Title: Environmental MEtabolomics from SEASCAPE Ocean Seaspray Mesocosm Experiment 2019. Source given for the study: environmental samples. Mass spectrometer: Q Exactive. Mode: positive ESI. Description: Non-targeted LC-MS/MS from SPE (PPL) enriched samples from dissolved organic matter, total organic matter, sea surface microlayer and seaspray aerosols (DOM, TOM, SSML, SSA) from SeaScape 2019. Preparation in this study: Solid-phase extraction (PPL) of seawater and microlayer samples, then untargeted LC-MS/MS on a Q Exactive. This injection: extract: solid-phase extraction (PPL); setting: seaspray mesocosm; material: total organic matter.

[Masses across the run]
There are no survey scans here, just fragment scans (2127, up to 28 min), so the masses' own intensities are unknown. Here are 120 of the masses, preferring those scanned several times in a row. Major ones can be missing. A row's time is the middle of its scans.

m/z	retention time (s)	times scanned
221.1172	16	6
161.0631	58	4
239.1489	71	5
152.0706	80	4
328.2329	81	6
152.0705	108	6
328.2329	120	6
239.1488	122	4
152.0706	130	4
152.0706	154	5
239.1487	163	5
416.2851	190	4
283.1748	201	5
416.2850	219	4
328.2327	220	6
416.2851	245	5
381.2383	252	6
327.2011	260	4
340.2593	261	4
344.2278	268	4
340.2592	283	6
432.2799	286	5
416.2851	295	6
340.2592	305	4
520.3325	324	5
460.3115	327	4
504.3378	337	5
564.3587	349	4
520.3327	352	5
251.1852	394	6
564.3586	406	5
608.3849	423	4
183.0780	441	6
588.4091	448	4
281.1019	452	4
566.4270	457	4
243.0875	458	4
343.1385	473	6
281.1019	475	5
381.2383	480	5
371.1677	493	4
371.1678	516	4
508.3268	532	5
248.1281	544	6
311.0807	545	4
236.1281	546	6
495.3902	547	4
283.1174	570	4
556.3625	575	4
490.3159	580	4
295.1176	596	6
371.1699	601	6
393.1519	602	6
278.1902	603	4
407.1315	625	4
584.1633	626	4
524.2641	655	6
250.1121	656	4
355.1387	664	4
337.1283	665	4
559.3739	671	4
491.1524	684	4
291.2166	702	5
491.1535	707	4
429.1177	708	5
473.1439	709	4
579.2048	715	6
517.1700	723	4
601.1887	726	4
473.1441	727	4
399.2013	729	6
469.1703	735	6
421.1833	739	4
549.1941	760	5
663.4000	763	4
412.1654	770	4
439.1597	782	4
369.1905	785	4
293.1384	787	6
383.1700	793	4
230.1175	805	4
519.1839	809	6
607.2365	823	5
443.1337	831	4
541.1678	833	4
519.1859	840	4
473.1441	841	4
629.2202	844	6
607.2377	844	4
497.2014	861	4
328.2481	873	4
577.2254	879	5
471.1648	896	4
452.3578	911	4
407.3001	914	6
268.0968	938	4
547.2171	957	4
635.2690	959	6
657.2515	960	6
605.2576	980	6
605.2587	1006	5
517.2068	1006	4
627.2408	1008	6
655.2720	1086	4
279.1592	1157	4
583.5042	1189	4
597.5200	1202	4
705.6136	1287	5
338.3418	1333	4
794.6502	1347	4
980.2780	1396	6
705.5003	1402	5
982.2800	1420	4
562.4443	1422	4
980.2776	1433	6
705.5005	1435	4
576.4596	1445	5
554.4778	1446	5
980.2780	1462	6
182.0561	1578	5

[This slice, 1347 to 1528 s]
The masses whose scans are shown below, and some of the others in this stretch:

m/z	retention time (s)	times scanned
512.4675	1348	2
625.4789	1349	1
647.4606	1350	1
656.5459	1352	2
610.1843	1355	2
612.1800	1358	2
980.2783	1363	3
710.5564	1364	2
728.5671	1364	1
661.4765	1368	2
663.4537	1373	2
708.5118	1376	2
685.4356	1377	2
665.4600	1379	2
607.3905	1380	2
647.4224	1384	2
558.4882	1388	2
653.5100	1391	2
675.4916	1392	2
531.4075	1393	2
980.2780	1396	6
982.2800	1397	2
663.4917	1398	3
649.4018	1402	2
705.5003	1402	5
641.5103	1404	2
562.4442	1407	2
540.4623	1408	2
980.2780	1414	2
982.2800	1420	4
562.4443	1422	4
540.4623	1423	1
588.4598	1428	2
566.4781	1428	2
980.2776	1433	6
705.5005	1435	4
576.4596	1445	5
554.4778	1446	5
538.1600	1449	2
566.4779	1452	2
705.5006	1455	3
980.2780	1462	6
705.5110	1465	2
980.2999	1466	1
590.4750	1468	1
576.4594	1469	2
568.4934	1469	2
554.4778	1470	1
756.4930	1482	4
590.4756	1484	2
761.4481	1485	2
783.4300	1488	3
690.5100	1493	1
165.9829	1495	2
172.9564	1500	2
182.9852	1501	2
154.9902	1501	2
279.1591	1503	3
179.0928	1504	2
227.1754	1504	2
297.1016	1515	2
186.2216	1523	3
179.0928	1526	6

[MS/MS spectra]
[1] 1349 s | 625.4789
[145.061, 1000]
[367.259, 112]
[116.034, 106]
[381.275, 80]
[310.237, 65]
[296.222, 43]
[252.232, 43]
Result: Tentative composition C35H65N2O7+.
Peak formulas, by exact mass:
  m/z 116.034 C4H6NO3+
  m/z 145.061 C5H9N2O3+
  m/z 252.232 C16H30NO+
  m/z 296.222 C17H30NO3+
  m/z 310.237 C18H32NO3+
  m/z 367.259 C20H35N2O4+
  m/z 381.275 C21H37N2O4+

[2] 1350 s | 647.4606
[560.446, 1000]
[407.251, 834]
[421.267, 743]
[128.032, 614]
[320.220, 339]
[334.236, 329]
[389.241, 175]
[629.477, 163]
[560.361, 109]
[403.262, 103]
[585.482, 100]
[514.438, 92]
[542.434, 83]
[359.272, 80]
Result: Likely formula C35H64N2O7 ([M+Na]+, ion C35H64N2NaO7+). Class: Carboxylic acids and derivatives. This scan alone may not settle the call.
Chance of each structure for C35H64N2O7 [M+Na]+:
  CCCCC=CCCCCCCCC(=O)OC(CCCCCCCC)CCCCCCC(=O)NCC(=O)NC(CO)C(=O)O, p=0.20
  CC(C)CCCCCCCC=CCCC(=O)OC(CCCCCCCCCC(C)C)CC(=O)NCC(=O)NC(CO)C(=O)O (in silico), p=0.08
  CCCCCC=CCCCCCCCC(=O)OC(CCCCCCC)CCCCCCC(=O)NCC(=O)NC(CO)C(=O)O, p=0.04
  none of these, p=0.68
Peak formulas, by exact mass:
  m/z 128.032 C3H7NNaO3+
  m/z 320.220 C17H31NNaO3+
  m/z 334.236 C18H33NNaO3+
  m/z 389.241 C20H34N2NaO4+
  m/z 407.251 C20H36N2NaO5+
  m/z 421.267 C21H38N2NaO5+

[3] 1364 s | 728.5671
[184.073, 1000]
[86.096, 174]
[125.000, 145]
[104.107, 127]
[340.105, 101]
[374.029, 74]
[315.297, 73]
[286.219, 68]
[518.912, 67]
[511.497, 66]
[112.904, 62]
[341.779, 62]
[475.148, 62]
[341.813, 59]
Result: Low-mass fragments fit 104.107 C5H14NO+, 86.096 C5H12N+.

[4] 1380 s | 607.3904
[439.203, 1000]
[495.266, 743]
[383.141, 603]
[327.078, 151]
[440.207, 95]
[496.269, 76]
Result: Likely formula C38H55O4P ([M+H]+, ion C38H56O4P+). Class: Organic phosphoric acids and derivatives.
Chance of each structure for C38H55O4P [M+H]+:
  CC(C)(C)c1ccc(OP(=O)(Oc2ccc(C(C)(C)C)cc2C(C)(C)C)Oc2ccc(C(C)(C)C)cc2C(C)(C)C)cc1 (in silico), p=0.16
  (2-tert-butylphenyl) bis(2,4-ditert-butylphenyl) phosphate, CC(C)(C)c1ccc(OP(=O)(Oc2ccccc2C(C)(C)C)Oc2ccc(C(C)(C)C)cc2C(C)(C)C)c(C(C)(C)C)c1, p=0.05
  none of these, p=0.79
Peak formulas, by exact mass:
  m/z 327.078 C18H16O4P+
  m/z 383.141 C22H24O4P+
  m/z 439.203 C26H32O4P+
  m/z 495.266 C30H40O4P+

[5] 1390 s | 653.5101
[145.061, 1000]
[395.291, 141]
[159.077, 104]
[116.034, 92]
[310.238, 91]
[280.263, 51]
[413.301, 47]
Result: Likely formula C37H68N2O7 ([M+H]+, ion C37H69N2O7+). Class: Carboxylic acids and derivatives.
Chance of each structure for C37H68N2O7 [M+H]+:
  CC(C)CCCCCCCC=CCCC(=O)OC(CCCCCCCCCCCC(C)C)CC(=O)NCC(=O)NC(CO)C(=O)O, p=0.46
  CCCCCC=CCCCCCCCC(=O)OC(CCCCCCCC)CCCCCCCC(=O)NCC(=O)NC(CO)C(=O)O, p=0.09
  none of these, p=0.45
Peak formulas, by exact mass:
  m/z 116.034 C4H6NO3+
  m/z 145.061 C5H9N2O3+
  m/z 159.077 C6H11N2O3+
  m/z 280.263 C18H34NO+
  m/z 310.238 C18H32NO3+
  m/z 395.291 C22H39N2O4+
  m/z 413.301 C22H41N2O5+

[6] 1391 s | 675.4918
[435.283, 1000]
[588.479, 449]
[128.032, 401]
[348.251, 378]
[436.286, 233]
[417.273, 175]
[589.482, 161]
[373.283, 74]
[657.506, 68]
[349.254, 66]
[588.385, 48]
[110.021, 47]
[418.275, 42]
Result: Comes out with scan 5, and the two masses fit one molecule, C37H68N2O7, as [M+H]+ there and [M+Na]+ here. The ion is then C37H68N2NaO7+.
Chance of each structure for C37H68N2O7 [M+Na]+:
  CC(C)CCCCCCCC=CCCC(=O)OC(CCCCCCCCCCCC(C)C)CC(=O)NCC(=O)NC(CO)C(=O)O, p=0.45
  CCCCCC=CCCCCCCCC(=O)OC(CCCCCCCC)CCCCCCCC(=O)NCC(=O)NC(CO)C(=O)O, p=0.10
  CCCCCC=CCCCCCCCC(=O)OC(CCCCCCC)CCCCCCCCC(=O)NCC(=O)NC(CO)C(=O)O (in silico), p=0.03
  none of these, p=0.42
Peak formulas, by exact mass:
  m/z 110.021 C3H5NNaO2+
  m/z 128.032 C3H7NNaO3+
  m/z 348.251 C19H35NNaO3+
  m/z 373.283 C21H38N2NaO2+
  m/z 417.273 C22H38N2NaO4+
  m/z 435.283 C22H40N2NaO5+

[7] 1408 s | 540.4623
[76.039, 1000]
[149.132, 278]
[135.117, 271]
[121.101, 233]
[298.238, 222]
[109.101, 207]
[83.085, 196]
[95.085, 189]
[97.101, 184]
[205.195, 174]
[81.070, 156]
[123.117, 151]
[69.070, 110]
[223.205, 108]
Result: Composition C32H62NO5+; not identified further. Class: Carboxylic acids and derivatives.
Peak formulas, by exact mass:
  m/z 69.070 C5H9+
  m/z 76.039 C2H6NO2+
  m/z 81.070 C6H9+
  m/z 83.085 C6H11+
  m/z 95.085 C7H11+
  m/z 97.101 C7H13+
  m/z 109.101 C8H13+
  m/z 121.101 C9H13+
  m/z 123.117 C9H15+
  m/z 135.117 C10H15+
  m/z 149.132 C11H17+
  m/z 205.195 C15H25+
  m/z 223.205 C15H27O+
  m/z 298.238 C17H32NO3+

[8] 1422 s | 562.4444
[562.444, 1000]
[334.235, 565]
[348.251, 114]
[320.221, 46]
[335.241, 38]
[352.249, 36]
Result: Likely formula C32H61NO5 ([M+Na]+, ion C32H61NNaO5+). Class: Carboxylic acids and derivatives.
Chance of each structure for C32H61NO5 [M+Na]+:
  2-(8-tetradecanoyloxyhexadecanoylamino)acetic acid, CCCCCCCCCCCCCC(=O)OC(CCCCCCCC)CCCCCCC(=O)NCC(=O)O, p=0.14
  CC(C)CCCCCCCCCCC(=O)OC(CCCCCCCCCCC(C)C)CC(=O)NCC(=O)O, p=0.07
  CCCCCCCCCCCCCC(=O)OC(CCCCCCCCCCCCC)CC(=O)NCC(=O)O (in silico), p=0.06
  none of these, p=0.73
Peak formulas, by exact mass:
  m/z 334.235 C18H33NNaO3+
  m/z 348.251 C19H35NNaO3+
  m/z 352.249 C20H34NO4+
  m/z 562.444 C32H61NNaO5+ (precursor)

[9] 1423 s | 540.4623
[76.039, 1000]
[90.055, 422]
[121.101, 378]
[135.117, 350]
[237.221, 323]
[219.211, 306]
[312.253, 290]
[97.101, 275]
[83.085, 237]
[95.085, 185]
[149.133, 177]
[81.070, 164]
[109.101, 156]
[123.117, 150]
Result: Appears at about the same time as scan 8, and the two masses fit one molecule, C32H61NO5, as [M+Na]+ there and [M+H]+ here. That would make the ion C32H62NO5+.
Peak formulas, by exact mass:
  m/z 76.039 C2H6NO2+
  m/z 81.070 C6H9+
  m/z 83.085 C6H11+
  m/z 90.055 C3H8NO2+
  m/z 95.085 C7H11+
  m/z 97.101 C7H13+
  m/z 109.101 C8H13+
  m/z 121.101 C9H13+
  m/z 123.117 C9H15+
  m/z 135.117 C10H15+
  m/z 149.133 C11H17+
  m/z 219.211 C16H27+
  m/z 237.221 C16H29O+
  m/z 312.253 C18H34NO3+

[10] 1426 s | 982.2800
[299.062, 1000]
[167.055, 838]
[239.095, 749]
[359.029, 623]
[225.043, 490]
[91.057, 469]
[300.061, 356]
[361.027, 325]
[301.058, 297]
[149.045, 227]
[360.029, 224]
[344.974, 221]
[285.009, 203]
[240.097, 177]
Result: Reads as siloxane background ion.

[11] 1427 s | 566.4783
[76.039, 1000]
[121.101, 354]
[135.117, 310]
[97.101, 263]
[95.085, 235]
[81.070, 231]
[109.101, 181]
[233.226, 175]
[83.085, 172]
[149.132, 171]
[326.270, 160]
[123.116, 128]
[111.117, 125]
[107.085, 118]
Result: Likely formula C34H63NO5 ([M+H]+, ion C34H64NO5+). Class: Carboxylic acids and derivatives.
Chance of each structure for C34H63NO5 [M+H]+:
  CC(C)CCCCCCCC=CCCC(=O)OC(CCCCCCCCCCCC(C)C)CC(=O)NCC(=O)O, p=0.19
  CCCCCC=CCCCCCCCC(=O)OC(CCCCCCCC)CCCCCCCC(=O)NCC(=O)O, p=0.06
  none of these, p=0.75
Peak formulas, by exact mass:
  m/z 76.039 C2H6NO2+
  m/z 81.070 C6H9+
  m/z 83.085 C6H11+
  m/z 95.085 C7H11+
  m/z 97.101 C7H13+
  m/z 107.085 C8H11+
  m/z 109.101 C8H13+
  m/z 111.117 C8H15+
  m/z 121.101 C9H13+
  m/z 123.116 C9H15+
  m/z 135.117 C10H15+
  m/z 149.132 C11H17+
  m/z 233.226 C17H29+

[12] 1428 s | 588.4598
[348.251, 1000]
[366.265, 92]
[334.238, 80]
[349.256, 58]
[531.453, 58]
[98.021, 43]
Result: Comes out with scan 11, and together they fit one molecule, C34H63NO5, as [M+H]+ there and [M+Na]+ here. Tentatively CCCCCC=CCCCCCCCC(=O)OC(CCCCCCCC)CCCCCCCC(=O)NCC(=O)O or a related isomer (C34H63NO5, [M+Na]+). Class: Carboxylic acids and derivatives. This ion alone may not settle the call.
Peak formulas, by exact mass:
  m/z 98.021 C2H5NNaO2+
  m/z 334.238 C20H32NO3+
  m/z 348.251 C19H35NNaO3+
  m/z 366.265 C21H36NO4+

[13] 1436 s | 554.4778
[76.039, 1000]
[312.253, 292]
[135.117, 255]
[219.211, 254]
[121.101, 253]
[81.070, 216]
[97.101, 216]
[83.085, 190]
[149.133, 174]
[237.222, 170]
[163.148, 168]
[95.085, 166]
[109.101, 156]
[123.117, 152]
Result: Composition C33H64NO5+; not identified further. Class: Carboxylic acids and derivatives.
Peak formulas, by exact mass:
  m/z 76.039 C2H6NO2+
  m/z 81.070 C6H9+
  m/z 83.085 C6H11+
  m/z 95.085 C7H11+
  m/z 97.101 C7H13+
  m/z 109.101 C8H13+
  m/z 121.101 C9H13+
  m/z 123.117 C9H15+
  m/z 135.117 C10H15+
  m/z 149.133 C11H17+
  m/z 163.148 C12H19+
  m/z 219.211 C16H27+
  m/z 237.222 C16H29O+
  m/z 312.253 C18H34NO3+

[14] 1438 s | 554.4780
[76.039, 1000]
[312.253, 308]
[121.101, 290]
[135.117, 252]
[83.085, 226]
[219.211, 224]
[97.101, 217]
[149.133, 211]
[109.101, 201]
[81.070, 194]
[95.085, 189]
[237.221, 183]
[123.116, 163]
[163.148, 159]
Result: Composition C33H64NO5+; not identified further. Class: Carboxylic acids and derivatives.
Peak formulas, by exact mass:
  m/z 76.039 C2H6NO2+
  m/z 81.070 C6H9+
  m/z 83.085 C6H11+
  m/z 95.085 C7H11+
  m/z 97.101 C7H13+
  m/z 109.101 C8H13+
  m/z 121.101 C9H13+
  m/z 123.116 C9H15+
  m/z 135.117 C10H15+
  m/z 149.133 C11H17+
  m/z 163.148 C12H19+
  m/z 219.211 C16H27+
  m/z 237.221 C16H29O+
  m/z 312.253 C18H34NO3+

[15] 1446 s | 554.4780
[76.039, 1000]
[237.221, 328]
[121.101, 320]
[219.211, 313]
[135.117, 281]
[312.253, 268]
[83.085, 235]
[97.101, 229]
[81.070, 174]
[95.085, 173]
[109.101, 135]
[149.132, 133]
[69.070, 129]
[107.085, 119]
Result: Composition C33H64NO5+; not identified further. Class: Carboxylic acids and derivatives.
Peak formulas, by exact mass:
  m/z 69.070 C5H9+
  m/z 76.039 C2H6NO2+
  m/z 81.070 C6H9+
  m/z 83.085 C6H11+
  m/z 95.085 C7H11+
  m/z 97.101 C7H13+
  m/z 107.085 C8H11+
  m/z 109.101 C8H13+
  m/z 121.101 C9H13+
  m/z 135.117 C10H15+
  m/z 149.132 C11H17+
  m/z 219.211 C16H27+
  m/z 237.221 C16H29O+
  m/z 312.253 C18H34NO3+

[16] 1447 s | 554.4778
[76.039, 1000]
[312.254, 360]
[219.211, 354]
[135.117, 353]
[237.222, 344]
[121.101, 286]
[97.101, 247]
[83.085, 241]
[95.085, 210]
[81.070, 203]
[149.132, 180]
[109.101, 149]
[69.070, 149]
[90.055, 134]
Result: Composition C33H64NO5+; not identified further. Class: Carboxylic acids and derivatives.
Peak formulas, by exact mass:
  m/z 69.070 C5H9+
  m/z 76.039 C2H6NO2+
  m/z 81.070 C6H9+
  m/z 83.085 C6H11+
  m/z 90.055 C3H8NO2+
  m/z 95.085 C7H11+
  m/z 97.101 C7H13+
  m/z 109.101 C8H13+
  m/z 121.101 C9H13+
  m/z 135.117 C10H15+
  m/z 149.132 C11H17+
  m/z 219.211 C16H27+
  m/z 237.222 C16H29O+
  m/z 312.254 C18H34NO3+

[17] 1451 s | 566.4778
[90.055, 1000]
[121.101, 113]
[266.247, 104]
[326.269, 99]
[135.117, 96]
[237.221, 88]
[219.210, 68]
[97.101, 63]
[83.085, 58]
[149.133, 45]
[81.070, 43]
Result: Composition C34H64NO5+; not identified further. Class: Carboxylic acids and derivatives.
Peak formulas, by exact mass:
  m/z 81.070 C6H9+
  m/z 83.085 C6H11+
  m/z 90.055 C3H8NO2+
  m/z 97.101 C7H13+
  m/z 121.101 C9H13+
  m/z 135.117 C10H15+
  m/z 149.133 C11H17+
  m/z 219.210 C16H27+
  m/z 237.221 C16H29O+
  m/z 266.247 C17H32NO+
  m/z 326.269 C19H36NO3+

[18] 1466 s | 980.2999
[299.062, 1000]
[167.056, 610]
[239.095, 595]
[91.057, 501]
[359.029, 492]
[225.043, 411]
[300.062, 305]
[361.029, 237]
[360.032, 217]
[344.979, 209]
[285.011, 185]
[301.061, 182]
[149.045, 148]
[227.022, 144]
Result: Reads as siloxane background ion.

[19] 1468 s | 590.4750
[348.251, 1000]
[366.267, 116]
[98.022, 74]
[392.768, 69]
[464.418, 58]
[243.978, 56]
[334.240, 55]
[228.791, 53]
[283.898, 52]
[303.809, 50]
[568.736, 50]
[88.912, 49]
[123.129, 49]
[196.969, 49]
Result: Likely formula C34H65NO5 ([M+Na]+, ion C34H65NNaO5+). Class: Carboxylic acids and derivatives. This ion alone may not settle the call.
Peak formulas, by exact mass:
  m/z 98.022 C2H5NNaO2+
  m/z 348.251 C19H35NNaO3+

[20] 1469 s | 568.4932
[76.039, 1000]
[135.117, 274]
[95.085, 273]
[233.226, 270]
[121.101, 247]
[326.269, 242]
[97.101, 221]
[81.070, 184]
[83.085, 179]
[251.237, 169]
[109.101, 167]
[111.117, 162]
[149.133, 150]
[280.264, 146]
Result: Comes out with scan 19, and the two masses fit one molecule, C34H65NO5, as [M+Na]+ there and [M+H]+ here. So this ion is probably C34H66NO5+.
Peak formulas, by exact mass:
  m/z 76.039 C2H6NO2+
  m/z 81.070 C6H9+
  m/z 83.085 C6H11+
  m/z 95.085 C7H11+
  m/z 97.101 C7H13+
  m/z 109.101 C8H13+
  m/z 111.117 C8H15+
  m/z 121.101 C9H13+
  m/z 135.117 C10H15+
  m/z 149.133 C11H17+
  m/z 233.226 C17H29+
  m/z 251.237 C17H31O+
  m/z 280.264 C18H34NO+
  m/z 326.269 C19H36NO3+

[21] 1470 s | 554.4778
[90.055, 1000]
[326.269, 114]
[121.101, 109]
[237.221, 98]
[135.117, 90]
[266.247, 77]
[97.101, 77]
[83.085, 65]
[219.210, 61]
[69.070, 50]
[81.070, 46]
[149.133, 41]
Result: Composition C33H64NO5+; not identified further. Class: Carboxylic acids and derivatives.
Peak formulas, by exact mass:
  m/z 69.070 C5H9+
  m/z 81.070 C6H9+
  m/z 83.085 C6H11+
  m/z 90.055 C3H8NO2+
  m/z 97.101 C7H13+
  m/z 121.101 C9H13+
  m/z 135.117 C10H15+
  m/z 149.133 C11H17+
  m/z 219.210 C16H27+
  m/z 237.221 C16H29O+
  m/z 266.247 C17H32NO+
  m/z 326.269 C19H36NO3+

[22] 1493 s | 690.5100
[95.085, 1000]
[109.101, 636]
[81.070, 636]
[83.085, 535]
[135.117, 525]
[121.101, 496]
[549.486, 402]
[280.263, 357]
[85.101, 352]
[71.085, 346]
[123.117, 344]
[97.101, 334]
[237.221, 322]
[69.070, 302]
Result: Low-mass fragments fit 135.117 C10H15+, 123.117 C9H15+, 121.101 C9H13+, 109.101 C8H13+, 97.101 C7H13+, 95.085 C7H11+, 85.101 C6H13+, 83.085 C6H11+, 81.070 C6H9+, 71.085 C5H11+, 69.070 C5H9+. Ranked ion formulas (unconfirmed): C44H68NO5+ 0.29.

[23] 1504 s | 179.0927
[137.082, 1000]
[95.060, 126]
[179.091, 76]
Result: Composition C8H11N4O+; not identified further.
Peak formulas, by exact mass:
  m/z 95.060 C5H7N2+
  m/z 137.082 C6H9N4+
  m/z 179.091 C8H11N4O+ (precursor)

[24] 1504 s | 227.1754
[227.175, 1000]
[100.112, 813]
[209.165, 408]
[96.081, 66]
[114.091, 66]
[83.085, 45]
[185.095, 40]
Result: Composition C12H23N2O2+; not identified further.
Peak formulas, by exact mass:
  m/z 83.085 C6H11+
  m/z 96.081 C6H10N+
  m/z 100.112 C6H14N+
  m/z 114.091 C6H12NO+
  m/z 209.165 C12H21N2O+
  m/z 227.175 C12H23N2O2+ (precursor)

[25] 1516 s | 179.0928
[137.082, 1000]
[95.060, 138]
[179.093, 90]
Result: Composition C8H11N4O+; not identified further.
Peak formulas, by exact mass:
  m/z 95.060 C5H7N2+
  m/z 137.082 C6H9N4+
  m/z 179.093 C8H11N4O+ (precursor)

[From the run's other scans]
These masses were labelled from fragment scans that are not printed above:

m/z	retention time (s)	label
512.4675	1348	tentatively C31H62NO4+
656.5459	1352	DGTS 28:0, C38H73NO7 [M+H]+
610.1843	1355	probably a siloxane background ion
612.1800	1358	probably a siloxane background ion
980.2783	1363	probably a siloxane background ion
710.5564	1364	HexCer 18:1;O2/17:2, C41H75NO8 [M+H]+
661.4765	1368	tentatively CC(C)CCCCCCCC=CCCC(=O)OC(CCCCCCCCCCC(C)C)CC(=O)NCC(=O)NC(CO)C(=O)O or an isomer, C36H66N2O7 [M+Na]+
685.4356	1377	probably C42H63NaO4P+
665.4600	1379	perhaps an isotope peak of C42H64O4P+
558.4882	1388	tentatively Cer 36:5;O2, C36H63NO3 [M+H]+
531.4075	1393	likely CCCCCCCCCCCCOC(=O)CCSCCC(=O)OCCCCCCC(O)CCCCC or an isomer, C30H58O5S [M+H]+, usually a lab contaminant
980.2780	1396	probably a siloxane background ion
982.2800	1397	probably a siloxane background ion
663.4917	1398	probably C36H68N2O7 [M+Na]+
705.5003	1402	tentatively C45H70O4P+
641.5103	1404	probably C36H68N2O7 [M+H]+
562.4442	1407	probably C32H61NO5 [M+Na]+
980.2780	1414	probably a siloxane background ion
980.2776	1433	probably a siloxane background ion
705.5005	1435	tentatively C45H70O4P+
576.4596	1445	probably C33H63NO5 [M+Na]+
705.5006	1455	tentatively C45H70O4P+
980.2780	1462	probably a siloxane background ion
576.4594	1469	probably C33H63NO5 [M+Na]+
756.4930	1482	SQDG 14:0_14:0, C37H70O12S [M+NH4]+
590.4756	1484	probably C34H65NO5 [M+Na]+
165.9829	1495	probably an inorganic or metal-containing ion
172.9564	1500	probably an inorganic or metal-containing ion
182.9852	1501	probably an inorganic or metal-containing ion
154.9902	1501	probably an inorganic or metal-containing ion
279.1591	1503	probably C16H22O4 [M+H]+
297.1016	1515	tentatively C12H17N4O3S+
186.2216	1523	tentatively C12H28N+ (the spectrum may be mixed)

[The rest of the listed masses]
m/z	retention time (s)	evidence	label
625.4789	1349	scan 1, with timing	probably [M+H]+ of the molecule that gives 647.4606 (C35H64N2O7)
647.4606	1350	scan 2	probably C35H64N2O7 [M+Na]+
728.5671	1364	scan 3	unassigned
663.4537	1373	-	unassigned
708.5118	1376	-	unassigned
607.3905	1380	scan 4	probably C38H55O4P [M+H]+
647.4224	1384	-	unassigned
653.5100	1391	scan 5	probably C37H68N2O7 [M+H]+
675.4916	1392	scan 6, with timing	probably [M+Na]+ of the molecule that gives 653.5100 (C37H68N2O7)
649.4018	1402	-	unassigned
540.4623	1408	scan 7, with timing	probably [M+H]+ of the molecule that gives 562.4442 (C32H61NO5)
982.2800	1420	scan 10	probably a siloxane background ion
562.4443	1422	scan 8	probably C32H61NO5 [M+Na]+
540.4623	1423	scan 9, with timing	probably [M+H]+ of the molecule that gives 562.4443 (C32H61NO5)
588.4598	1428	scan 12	tentatively CCCCCC=CCCCCCCCC(=O)OC(CCCCCCCC)CCCCCCCC(=O)NCC(=O)O or an isomer, C34H63NO5 [M+Na]+
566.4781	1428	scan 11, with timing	probably [M+H]+ of the molecule that gives 588.4598 (C34H63NO5)
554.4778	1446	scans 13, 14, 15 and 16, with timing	probably [M+H]+ of the molecule that gives 576.4596 (C33H63NO5)
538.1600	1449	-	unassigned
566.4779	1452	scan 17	C34H64NO5+
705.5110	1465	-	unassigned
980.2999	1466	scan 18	probably a siloxane background ion
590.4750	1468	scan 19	probably C34H65NO5 [M+Na]+
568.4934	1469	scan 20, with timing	probably [M+H]+ of the molecule that gives 590.4750 (C34H65NO5)
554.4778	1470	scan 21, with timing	probably [M+H]+ of the molecule that gives 576.4594 (C33H63NO5)
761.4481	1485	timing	probably [M+Na]+ of the molecule that gives 756.4930 (SQDG 14:0_14:0)
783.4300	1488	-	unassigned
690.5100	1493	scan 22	unassigned
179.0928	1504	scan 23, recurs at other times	C8H11N4O+ (perhaps background, or a peak's tail)
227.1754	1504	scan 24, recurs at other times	C12H23N2O2+ (perhaps background, or a peak's tail)
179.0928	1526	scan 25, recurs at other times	C8H11N4O+ (perhaps background, or a peak's tail)

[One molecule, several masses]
- At 1350 s, 2 masses probably come from one molecule, C35H64N2O7: 647.4606 [M+Na]+ and 625.4789 [M+H]+.
- At 1391 s, 2 masses probably come from one molecule, C37H68N2O7: 653.5100 [M+H]+ and 675.4916 [M+Na]+.
- At 1407 s, 2 masses probably come from one molecule, C32H61NO5: 562.4442 [M+Na]+ and 540.4623 [M+H]+.
- At 1422 s, 2 masses probably come from one molecule, C32H61NO5: 562.4443 [M+Na]+ and 540.4623 [M+H]+.
- At 1428 s, 2 masses probably come from one molecule, tentatively CCCCCC=CCCCCCCCC(=O)OC(CCCCCCCC)CCCCCCCC(=O)NCC(=O)O or an isomer (C34H63NO5): 588.4598 [M+Na]+ and 566.4781 [M+H]+.
- At 1445 s, 2 masses probably come from one molecule, C33H63NO5: 576.4596 [M+Na]+ and 554.4778 [M+H]+.
- At 1468 s, 2 masses probably come from one molecule, C34H65NO5: 590.4750 [M+Na]+ and 568.4934 [M+H]+.
- At 1469 s, 2 masses probably come from one molecule, C33H63NO5: 576.4594 [M+Na]+ and 554.4778 [M+H]+.
- At 1482 s, 2 masses probably come from one molecule, SQDG 14:0_14:0 (C37H70O12S): 756.4930 [M+NH4]+ and 761.4481 [M+Na]+.